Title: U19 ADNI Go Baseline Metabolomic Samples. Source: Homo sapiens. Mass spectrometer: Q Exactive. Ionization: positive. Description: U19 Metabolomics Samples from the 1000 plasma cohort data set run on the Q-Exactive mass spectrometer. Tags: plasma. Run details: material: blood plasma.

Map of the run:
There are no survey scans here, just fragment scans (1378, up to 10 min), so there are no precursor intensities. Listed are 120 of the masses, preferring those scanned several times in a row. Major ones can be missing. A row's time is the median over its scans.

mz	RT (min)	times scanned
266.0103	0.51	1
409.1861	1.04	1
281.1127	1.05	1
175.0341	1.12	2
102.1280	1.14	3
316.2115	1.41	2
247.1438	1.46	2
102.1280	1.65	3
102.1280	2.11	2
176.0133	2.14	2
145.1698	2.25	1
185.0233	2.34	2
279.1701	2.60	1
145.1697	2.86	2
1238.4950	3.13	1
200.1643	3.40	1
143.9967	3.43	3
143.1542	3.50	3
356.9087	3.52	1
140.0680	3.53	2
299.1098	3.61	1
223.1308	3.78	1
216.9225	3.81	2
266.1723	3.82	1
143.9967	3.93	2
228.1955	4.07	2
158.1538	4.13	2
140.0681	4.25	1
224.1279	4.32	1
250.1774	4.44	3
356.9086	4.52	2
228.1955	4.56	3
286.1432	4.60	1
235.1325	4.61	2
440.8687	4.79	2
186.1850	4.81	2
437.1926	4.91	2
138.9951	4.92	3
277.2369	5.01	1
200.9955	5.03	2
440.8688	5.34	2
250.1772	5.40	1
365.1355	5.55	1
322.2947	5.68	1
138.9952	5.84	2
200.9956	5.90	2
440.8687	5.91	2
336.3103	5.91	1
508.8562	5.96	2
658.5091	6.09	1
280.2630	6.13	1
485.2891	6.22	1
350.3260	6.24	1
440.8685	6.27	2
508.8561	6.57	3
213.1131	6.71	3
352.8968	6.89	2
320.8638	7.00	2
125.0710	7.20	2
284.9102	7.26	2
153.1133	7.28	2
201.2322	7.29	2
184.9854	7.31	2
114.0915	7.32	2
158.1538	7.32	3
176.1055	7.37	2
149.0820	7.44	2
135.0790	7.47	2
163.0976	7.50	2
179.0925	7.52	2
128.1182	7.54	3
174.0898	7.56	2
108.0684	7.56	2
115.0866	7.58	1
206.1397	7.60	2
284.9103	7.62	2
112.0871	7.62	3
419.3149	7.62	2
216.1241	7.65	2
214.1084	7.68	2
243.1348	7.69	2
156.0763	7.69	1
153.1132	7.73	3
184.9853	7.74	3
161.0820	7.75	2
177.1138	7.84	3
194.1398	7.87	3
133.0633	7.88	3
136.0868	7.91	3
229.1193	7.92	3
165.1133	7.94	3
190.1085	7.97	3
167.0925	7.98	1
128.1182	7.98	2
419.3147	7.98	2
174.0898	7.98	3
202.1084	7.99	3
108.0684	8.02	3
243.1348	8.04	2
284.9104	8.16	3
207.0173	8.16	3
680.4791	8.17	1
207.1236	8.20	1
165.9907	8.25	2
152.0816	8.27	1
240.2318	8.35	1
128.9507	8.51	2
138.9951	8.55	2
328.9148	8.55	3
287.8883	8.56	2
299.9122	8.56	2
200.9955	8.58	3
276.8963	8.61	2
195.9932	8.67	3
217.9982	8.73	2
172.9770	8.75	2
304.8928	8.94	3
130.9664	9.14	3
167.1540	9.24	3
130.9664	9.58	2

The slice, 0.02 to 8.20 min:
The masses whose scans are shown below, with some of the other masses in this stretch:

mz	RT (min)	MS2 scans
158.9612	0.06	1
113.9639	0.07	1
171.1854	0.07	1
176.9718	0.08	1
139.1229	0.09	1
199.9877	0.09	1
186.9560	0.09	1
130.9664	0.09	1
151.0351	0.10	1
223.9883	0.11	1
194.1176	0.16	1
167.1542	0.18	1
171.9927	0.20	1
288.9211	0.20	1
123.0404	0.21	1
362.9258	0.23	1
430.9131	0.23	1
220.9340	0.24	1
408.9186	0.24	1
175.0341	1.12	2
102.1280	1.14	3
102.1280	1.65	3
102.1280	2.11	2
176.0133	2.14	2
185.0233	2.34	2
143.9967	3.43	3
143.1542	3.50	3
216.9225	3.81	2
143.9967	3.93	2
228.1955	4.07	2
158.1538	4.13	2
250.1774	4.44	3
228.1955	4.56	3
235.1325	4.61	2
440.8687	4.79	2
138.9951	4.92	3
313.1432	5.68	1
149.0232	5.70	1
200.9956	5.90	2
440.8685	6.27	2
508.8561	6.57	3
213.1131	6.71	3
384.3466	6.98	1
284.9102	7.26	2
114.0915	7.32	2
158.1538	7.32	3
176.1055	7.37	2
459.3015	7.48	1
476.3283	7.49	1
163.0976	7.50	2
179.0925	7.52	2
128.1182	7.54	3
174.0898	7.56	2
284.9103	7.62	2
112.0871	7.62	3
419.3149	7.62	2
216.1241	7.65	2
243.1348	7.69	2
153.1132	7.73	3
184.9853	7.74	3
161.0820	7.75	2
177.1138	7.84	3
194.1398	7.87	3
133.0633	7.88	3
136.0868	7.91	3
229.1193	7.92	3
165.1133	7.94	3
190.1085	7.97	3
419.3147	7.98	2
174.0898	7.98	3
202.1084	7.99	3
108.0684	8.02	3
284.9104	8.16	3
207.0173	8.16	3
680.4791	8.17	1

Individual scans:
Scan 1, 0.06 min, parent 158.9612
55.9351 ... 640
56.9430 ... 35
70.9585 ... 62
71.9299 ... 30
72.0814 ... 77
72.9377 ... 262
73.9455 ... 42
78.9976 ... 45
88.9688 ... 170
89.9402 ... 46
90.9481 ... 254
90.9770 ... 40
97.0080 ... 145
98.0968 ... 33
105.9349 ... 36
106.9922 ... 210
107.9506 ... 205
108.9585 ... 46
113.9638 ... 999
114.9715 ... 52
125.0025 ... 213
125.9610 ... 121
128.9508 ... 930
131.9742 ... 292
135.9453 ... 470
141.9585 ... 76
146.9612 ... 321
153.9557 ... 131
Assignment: Likely inorganic or metal-containing ion. Estimated probability 0.80.

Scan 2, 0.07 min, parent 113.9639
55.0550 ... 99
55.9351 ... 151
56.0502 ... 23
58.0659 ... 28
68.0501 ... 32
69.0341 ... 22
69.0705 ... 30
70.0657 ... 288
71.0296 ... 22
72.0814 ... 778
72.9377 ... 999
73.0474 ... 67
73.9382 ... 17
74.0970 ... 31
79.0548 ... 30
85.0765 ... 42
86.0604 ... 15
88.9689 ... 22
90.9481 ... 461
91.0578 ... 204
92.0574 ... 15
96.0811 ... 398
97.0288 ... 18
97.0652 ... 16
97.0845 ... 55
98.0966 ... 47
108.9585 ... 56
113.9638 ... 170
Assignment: Likely iron adduct ion: FeC2H4NO+. This scan alone may not settle the call. Estimated probability 0.95.

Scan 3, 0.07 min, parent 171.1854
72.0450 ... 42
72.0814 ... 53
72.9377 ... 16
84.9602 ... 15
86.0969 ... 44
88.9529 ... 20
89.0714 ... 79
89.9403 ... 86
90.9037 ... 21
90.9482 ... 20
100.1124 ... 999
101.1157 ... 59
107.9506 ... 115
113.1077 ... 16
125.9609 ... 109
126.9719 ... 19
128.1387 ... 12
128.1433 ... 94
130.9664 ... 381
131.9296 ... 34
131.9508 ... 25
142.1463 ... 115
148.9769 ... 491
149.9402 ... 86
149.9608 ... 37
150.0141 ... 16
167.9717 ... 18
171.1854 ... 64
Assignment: Ion C10H23N2+, likely [M+H]+ of C10H22N2; structure open. Estimated probability 0.81.
Peak assignments: m/z 72.0814 C4H10N+ | m/z 86.0969 C5H12N+ | m/z 100.1124 C6H14N+ | m/z 128.1433 C8H18N+ | m/z 171.1854 precursor

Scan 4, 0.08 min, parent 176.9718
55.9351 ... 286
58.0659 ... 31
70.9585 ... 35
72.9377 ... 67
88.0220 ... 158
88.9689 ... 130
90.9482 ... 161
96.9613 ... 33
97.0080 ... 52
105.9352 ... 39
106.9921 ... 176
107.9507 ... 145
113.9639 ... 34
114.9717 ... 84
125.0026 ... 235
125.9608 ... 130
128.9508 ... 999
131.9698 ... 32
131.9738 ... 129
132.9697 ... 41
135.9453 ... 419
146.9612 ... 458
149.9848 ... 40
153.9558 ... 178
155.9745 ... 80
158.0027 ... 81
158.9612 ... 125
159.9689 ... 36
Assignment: Likely inorganic or metal-containing ion. Estimated probability 0.80.

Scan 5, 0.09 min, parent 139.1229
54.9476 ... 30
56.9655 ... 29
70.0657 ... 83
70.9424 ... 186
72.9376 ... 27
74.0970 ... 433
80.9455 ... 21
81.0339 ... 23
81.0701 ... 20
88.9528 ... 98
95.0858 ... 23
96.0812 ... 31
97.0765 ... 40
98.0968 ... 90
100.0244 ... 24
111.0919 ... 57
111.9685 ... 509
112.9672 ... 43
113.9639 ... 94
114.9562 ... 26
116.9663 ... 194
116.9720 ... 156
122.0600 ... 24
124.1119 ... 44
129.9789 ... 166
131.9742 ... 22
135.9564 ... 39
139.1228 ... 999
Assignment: Ion formula probably C8H15N2+. The call may need more than this one scan.

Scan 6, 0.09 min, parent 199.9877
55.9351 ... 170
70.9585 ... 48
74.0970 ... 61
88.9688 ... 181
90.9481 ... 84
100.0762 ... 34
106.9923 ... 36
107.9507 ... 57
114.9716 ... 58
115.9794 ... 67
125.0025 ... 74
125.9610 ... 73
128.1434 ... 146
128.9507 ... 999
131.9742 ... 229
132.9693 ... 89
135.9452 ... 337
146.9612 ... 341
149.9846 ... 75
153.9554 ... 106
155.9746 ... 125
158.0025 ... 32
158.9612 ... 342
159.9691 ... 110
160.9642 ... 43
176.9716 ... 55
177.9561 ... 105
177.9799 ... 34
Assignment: Likely inorganic or metal-containing ion. Estimated probability 0.80.

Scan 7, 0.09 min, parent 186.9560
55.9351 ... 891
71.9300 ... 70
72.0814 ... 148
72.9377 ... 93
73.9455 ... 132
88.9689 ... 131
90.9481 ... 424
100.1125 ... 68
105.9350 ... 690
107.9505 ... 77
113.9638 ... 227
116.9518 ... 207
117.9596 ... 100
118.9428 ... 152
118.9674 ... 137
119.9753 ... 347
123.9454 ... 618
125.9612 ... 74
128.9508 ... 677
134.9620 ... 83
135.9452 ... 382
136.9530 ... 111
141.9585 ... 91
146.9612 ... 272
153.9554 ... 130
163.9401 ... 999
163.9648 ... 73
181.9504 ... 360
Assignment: Likely inorganic or metal-containing ion. Estimated probability 0.80.

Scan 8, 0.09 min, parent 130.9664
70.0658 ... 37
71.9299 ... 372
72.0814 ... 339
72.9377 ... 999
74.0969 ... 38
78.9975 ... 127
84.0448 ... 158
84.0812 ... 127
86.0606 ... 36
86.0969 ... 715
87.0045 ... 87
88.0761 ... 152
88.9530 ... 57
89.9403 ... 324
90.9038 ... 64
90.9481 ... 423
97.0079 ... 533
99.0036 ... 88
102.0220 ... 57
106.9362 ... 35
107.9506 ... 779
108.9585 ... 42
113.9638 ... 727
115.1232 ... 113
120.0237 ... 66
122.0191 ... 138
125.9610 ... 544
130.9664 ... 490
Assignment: Likely iron adduct ion: FeC2H5NO2+. Estimated probability 0.97.

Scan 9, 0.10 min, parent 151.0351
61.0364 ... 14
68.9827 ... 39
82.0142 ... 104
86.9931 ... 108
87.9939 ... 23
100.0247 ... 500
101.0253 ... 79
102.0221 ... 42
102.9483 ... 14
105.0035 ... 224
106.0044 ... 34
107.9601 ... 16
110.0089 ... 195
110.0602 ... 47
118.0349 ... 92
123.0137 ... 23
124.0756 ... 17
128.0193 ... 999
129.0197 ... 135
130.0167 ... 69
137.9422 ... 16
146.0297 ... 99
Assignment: Likely magnesium adduct ion: MgC5H7N2O2+. Estimated probability 0.79.

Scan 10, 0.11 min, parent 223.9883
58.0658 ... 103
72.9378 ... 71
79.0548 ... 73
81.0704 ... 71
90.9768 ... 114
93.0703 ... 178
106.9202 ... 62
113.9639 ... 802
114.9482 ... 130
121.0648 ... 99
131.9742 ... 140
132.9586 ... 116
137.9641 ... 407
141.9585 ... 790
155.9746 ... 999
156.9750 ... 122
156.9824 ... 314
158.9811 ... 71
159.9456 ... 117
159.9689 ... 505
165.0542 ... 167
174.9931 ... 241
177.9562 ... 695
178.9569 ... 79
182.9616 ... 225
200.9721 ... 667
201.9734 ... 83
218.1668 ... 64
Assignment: Likely inorganic or metal-containing ion. Estimated probability 0.80.

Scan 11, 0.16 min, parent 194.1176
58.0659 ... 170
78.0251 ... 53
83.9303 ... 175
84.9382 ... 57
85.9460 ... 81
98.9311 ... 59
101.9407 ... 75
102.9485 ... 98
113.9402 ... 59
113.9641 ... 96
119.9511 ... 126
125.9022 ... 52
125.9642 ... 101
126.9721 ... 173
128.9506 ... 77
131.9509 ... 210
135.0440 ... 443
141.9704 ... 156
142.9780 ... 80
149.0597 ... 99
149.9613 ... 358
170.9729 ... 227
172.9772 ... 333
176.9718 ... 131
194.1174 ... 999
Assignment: Ion formula probably C11H16NO2+. This scan alone may not settle the call. Some main peaks are unassigned, so the spectrum may be mixed.

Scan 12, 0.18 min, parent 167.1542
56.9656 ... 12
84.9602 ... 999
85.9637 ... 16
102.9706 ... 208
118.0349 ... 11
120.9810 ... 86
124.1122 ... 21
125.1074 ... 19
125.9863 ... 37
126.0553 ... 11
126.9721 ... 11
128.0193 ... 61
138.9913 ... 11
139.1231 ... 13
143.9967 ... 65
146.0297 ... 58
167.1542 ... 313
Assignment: Ion formula probably C10H19N2+. The call may need more than this one scan. Some main peaks are unassigned, so the spectrum may be mixed.

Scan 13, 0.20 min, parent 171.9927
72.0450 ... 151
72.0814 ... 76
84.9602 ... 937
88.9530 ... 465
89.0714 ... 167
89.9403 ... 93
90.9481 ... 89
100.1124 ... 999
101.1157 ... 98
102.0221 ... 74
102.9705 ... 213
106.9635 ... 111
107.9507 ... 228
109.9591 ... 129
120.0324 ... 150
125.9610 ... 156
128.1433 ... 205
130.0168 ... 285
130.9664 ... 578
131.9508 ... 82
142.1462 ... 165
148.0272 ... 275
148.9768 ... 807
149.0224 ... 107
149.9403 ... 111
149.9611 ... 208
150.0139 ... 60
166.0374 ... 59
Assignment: Likely inorganic or metal-containing ion. This scan alone may not settle the call. Estimated probability 0.78.

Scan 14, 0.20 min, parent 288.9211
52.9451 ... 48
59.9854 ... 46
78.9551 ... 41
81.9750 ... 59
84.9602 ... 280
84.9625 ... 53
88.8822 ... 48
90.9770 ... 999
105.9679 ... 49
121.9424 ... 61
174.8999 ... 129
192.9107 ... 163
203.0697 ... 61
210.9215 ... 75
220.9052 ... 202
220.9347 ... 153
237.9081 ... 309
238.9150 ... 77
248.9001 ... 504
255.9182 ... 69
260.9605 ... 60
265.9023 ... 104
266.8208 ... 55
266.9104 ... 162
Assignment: Likely inorganic or metal-containing ion. Estimated probability 0.80.

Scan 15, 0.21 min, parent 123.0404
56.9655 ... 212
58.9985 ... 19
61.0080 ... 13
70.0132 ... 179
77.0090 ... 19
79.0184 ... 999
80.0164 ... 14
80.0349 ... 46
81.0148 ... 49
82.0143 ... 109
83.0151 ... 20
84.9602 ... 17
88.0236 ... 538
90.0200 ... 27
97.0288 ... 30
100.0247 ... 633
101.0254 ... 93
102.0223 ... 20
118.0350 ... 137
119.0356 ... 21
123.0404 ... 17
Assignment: Likely magnesium adduct ion: MgC4H7N2O+. This scan alone may not settle the call. Estimated probability 0.85.

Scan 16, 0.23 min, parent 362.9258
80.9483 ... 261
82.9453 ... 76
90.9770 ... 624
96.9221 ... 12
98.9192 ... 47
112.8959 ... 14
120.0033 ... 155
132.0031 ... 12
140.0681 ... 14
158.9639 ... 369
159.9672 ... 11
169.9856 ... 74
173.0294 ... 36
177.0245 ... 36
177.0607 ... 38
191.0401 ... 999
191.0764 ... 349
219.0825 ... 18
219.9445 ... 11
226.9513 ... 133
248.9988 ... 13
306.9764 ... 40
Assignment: Likely salt cluster ion. Estimated probability 0.80.

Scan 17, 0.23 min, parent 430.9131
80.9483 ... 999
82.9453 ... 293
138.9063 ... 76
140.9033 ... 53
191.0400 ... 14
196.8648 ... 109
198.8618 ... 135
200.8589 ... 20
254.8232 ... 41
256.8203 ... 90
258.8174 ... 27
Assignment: Likely salt cluster ion. Estimated probability 0.80.

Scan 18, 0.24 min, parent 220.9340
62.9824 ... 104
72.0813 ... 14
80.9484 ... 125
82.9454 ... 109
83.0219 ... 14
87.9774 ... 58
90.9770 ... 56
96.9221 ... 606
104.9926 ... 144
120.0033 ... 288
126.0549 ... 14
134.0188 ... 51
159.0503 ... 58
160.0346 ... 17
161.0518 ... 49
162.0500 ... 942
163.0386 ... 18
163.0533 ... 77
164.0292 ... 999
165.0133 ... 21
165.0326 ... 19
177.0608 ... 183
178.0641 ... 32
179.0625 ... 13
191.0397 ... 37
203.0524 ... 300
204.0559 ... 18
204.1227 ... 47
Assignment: Likely inorganic or metal-containing ion. This scan alone may not settle the call. Estimated probability 0.78.

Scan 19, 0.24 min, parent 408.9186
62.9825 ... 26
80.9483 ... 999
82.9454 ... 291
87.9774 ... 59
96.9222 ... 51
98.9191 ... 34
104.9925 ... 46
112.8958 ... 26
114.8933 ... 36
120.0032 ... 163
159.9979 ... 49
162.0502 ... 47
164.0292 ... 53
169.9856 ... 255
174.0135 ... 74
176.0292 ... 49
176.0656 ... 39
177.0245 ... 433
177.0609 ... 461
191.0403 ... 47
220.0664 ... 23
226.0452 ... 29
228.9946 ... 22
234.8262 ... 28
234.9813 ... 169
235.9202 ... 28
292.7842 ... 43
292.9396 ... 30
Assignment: Likely inorganic or metal-containing ion. This scan alone may not settle the call. Estimated probability 0.78.

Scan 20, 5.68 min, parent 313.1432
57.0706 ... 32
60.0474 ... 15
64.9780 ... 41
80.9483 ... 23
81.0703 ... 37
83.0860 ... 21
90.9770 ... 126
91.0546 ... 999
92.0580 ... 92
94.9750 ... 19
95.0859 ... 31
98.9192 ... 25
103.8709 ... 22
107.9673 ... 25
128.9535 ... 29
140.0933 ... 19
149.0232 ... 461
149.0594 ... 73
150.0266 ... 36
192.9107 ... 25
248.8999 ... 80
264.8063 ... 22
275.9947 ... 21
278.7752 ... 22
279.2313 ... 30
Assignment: [M+H]+ of C19H20O4: Benzyl butyl phthalate, CCCCOC(=O)c1ccccc1C(=O)OCc1ccccc1, or an isomer much like it. Estimated probability 0.92. Class: Benzene and substituted derivatives.
Peak assignments: m/z 91.0546 C7H7+ | m/z 149.0232 C8H5O3+ | m/z 149.0594 C9H9O2+

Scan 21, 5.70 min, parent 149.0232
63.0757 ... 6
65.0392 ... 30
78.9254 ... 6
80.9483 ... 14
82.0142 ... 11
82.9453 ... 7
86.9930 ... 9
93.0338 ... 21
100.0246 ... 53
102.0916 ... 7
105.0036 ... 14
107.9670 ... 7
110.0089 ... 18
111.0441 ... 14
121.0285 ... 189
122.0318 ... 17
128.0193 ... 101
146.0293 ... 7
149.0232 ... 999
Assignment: Ion formula C8H5O3+; adduct and structure open. Possibly formed in the source. Estimated probability 1.00.
Peak assignments: m/z 65.0392 C5H5+ | m/z 93.0338 C6H5O+ | m/z 121.0285 C7H5O2+ | m/z 149.0232 precursor

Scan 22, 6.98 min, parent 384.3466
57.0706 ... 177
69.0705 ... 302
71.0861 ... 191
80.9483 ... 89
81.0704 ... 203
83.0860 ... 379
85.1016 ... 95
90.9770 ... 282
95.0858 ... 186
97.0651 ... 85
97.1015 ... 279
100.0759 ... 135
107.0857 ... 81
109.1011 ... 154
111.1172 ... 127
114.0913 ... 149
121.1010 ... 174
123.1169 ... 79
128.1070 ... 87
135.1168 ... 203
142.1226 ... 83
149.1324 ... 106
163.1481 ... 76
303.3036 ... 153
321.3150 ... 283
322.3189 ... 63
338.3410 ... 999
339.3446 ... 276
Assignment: Ion C23H46NO3+, likely [M+H]+ of C23H45NO3; structure open. Estimated probability 0.98.
Peak assignments: m/z 57.0706 C4H9+ | m/z 69.0705 C5H9+ | m/z 71.0861 C5H11+ | m/z 81.0704 C6H9+ | m/z 83.0860 C6H11+ | m/z 85.1016 C6H13+ | m/z 95.0858 C7H11+ | m/z 97.0651 C6H9O+ | m/z 97.1015 C7H13+ | m/z 100.0759 C5H10NO+ | m/z 107.0857 C8H11+ | m/z 109.1011 C8H13+ | m/z 111.1172 C8H15+ | m/z 114.0913 C6H12NO+ | m/z 121.1010 C9H13+ | m/z 123.1169 C9H15+ | m/z 128.1070 C7H14NO+ | m/z 135.1168 C10H15+ | m/z 142.1226 C8H16NO+ | m/z 149.1324 C11H17+ | m/z 163.1481 C12H19+ | m/z 321.3150 C22H41O+ | m/z 338.3410 C22H44NO+

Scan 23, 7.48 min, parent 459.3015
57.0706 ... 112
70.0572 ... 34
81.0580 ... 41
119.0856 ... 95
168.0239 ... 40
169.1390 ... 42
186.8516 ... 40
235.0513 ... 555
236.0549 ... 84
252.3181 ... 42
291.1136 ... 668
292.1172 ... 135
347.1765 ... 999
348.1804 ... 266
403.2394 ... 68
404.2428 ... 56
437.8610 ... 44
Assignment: Ion C28H44O3P+, likely [M+H]+ of C28H43O3P; structure open. Estimated probability 0.90. Class: Benzene and substituted derivatives.
Peak assignments: m/z 57.0706 C4H9+ | m/z 119.0856 C9H11+ | m/z 235.0513 C12H12O3P+ | m/z 291.1136 C16H20O3P+ | m/z 347.1765 C20H28O3P+ | m/z 403.2394 C24H36O3P+
Chance of each structure for C28H43O3P [M+H]+: bis(2,4-ditert-butylphenyl) hydrogen phosphite, CC(C)(C)c1ccc(OP(O)Oc2ccc(C(C)(C)C)cc2C(C)(C)C)c(C(C)(C)C)c1 0.49 | bis(3,5-ditert-butylphenyl) hydrogen phosphite, CC(C)(C)c1cc(OP(O)Oc2cc(C(C)(C)C)cc(C(C)(C)C)c2)cc(C(C)(C)C)c1 0.03 | bis(3,4-ditert-butylphenyl) hydrogen phosphite, CC(C)(C)c1ccc(OP(O)Oc2ccc(C(C)(C)C)c(C(C)(C)C)c2)cc1C(C)(C)C 0.03 | other 0.45

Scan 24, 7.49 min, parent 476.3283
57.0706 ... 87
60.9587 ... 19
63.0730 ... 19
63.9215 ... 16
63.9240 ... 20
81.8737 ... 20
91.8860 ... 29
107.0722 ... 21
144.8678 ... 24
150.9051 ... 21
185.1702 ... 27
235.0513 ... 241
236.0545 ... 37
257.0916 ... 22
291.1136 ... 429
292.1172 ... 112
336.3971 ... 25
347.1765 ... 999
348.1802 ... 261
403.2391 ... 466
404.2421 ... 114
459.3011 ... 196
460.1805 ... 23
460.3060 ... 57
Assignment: Appears at about the same time as scan 23, and the two masses fit one molecule, C28H43O3P, as [M+H]+ there and [M+NH4]+ here. Tentatively bis(2,4-ditert-butylphenyl) hydrogen phosphite, CC(C)(C)c1ccc(OP(O)Oc2ccc(C(C)(C)C)cc2C(C)(C)C)c(C(C)(C)C)c1 (C28H43O3P, [M+NH4]+). Estimated probability 0.59. Class: Benzene and substituted derivatives.
Peak assignments: m/z 57.0706 C4H9+ | m/z 235.0513 C12H12O3P+ | m/z 291.1136 C16H20O3P+ | m/z 347.1765 C20H28O3P+ | m/z 403.2391 C24H36O3P+ | m/z 459.3011 C28H44O3P+
Chance of each structure for C28H43O3P [M+NH4]+: bis(2,4-ditert-butylphenyl) hydrogen phosphite, CC(C)(C)c1ccc(OP(O)Oc2ccc(C(C)(C)C)cc2C(C)(C)C)c(C(C)(C)C)c1 0.59 | other 0.41

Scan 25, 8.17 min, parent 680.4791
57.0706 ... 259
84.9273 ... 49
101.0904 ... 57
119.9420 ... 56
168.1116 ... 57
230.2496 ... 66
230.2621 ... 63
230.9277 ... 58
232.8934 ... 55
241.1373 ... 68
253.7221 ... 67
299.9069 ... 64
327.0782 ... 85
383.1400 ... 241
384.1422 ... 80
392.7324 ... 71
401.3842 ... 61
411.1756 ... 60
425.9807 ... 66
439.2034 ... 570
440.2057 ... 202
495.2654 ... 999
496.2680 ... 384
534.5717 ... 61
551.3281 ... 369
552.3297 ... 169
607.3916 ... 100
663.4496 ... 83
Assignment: Ion formula C42H67NO4P+; adduct and structure open. Another ion of the same compound would help confirm this. Estimated probability 0.96.
Peak assignments: m/z 57.0706 C4H9+ | m/z 327.0782 C18H16O4P+ | m/z 383.1400 C22H24O4P+ | m/z 439.2034 C26H32O4P+ | m/z 495.2654 C30H40O4P+ | m/z 551.3281 C34H48O4P+ | m/z 607.3916 C38H56O4P+

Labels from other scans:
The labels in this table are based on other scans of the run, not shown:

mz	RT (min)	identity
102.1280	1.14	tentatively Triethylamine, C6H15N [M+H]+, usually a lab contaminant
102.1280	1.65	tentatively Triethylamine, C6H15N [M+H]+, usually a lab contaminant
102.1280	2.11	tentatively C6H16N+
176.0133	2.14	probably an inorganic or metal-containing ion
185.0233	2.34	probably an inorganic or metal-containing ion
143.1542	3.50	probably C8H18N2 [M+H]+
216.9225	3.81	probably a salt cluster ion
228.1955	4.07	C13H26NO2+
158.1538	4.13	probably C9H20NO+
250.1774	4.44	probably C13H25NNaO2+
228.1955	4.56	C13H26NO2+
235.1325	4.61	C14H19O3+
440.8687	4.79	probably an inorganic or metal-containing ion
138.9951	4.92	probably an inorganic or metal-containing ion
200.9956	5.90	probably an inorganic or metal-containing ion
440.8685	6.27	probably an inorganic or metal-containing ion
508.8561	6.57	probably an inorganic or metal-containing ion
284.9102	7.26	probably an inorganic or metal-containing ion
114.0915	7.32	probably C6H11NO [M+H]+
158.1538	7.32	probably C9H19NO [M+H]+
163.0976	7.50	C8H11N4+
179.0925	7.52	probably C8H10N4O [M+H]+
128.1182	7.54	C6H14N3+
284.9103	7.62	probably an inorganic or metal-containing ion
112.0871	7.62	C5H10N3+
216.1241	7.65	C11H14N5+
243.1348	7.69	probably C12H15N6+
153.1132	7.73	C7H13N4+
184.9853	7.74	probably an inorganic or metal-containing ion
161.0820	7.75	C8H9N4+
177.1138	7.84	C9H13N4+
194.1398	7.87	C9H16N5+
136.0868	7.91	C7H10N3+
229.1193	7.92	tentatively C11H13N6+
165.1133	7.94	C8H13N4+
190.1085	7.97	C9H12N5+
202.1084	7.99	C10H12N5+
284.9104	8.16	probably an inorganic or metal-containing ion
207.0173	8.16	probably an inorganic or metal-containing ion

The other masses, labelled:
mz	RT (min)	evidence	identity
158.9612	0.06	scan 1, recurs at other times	probably an inorganic or metal-containing ion (perhaps background, or a peak's tail)
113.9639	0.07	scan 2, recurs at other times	probably an iron adduct ion (perhaps background, or a peak's tail)
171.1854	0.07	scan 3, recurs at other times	probably C10H22N2 [M+H]+ (perhaps background, or a peak's tail)
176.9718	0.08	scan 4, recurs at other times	probably an inorganic or metal-containing ion (perhaps background, or a peak's tail)
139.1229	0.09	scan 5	tentatively C8H15N2+
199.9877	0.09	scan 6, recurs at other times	probably an inorganic or metal-containing ion (perhaps background, or a peak's tail)
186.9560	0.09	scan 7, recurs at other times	probably an inorganic or metal-containing ion (perhaps background, or a peak's tail)
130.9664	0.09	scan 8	probably an iron adduct ion
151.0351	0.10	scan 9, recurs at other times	probably a magnesium adduct ion (perhaps background, or a peak's tail)
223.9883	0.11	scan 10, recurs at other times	probably an inorganic or metal-containing ion (perhaps background, or a peak's tail)
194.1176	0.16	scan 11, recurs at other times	tentatively C11H16NO2+ (the spectrum may be mixed) (perhaps background, or a peak's tail)
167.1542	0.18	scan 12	tentatively C10H19N2+ (the spectrum may be mixed)
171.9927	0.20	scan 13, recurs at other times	probably an inorganic or metal-containing ion (perhaps background, or a peak's tail)
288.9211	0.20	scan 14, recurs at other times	probably an inorganic or metal-containing ion (perhaps background, or a peak's tail)
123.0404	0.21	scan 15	probably a magnesium adduct ion
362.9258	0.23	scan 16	probably a salt cluster ion
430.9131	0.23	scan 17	probably a salt cluster ion
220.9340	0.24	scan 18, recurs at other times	probably an inorganic or metal-containing ion (perhaps background, or a peak's tail)
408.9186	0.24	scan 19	probably an inorganic or metal-containing ion
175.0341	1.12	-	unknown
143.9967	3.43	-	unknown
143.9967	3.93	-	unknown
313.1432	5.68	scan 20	Benzyl butyl phthalate or an isomer, C19H20O4 [M+H]+, usually a lab contaminant
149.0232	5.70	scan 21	C8H5O3+
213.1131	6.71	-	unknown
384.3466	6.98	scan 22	probably C23H45NO3 [M+H]+
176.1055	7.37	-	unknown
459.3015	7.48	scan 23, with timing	probably [M+H]+ of the molecule that gives 476.3283 (C28H43O3P), usually a lab contaminant
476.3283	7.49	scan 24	tentatively bis(2,4-ditert-butylphenyl) hydrogen phosphite, C28H43O3P [M+NH4]+, usually a lab contaminant
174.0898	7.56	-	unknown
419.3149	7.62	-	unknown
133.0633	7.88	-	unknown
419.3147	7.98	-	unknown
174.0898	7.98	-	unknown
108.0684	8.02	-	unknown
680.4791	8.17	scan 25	probably C42H67NO4P+

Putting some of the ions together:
- At 7.49 min, 2 masses probably come from one molecule, tentatively bis(2,4-ditert-butylphenyl) hydrogen phosphite (C28H43O3P), usually a lab contaminant: 476.3283 [M+NH4]+ and 459.3015 [M+H]+.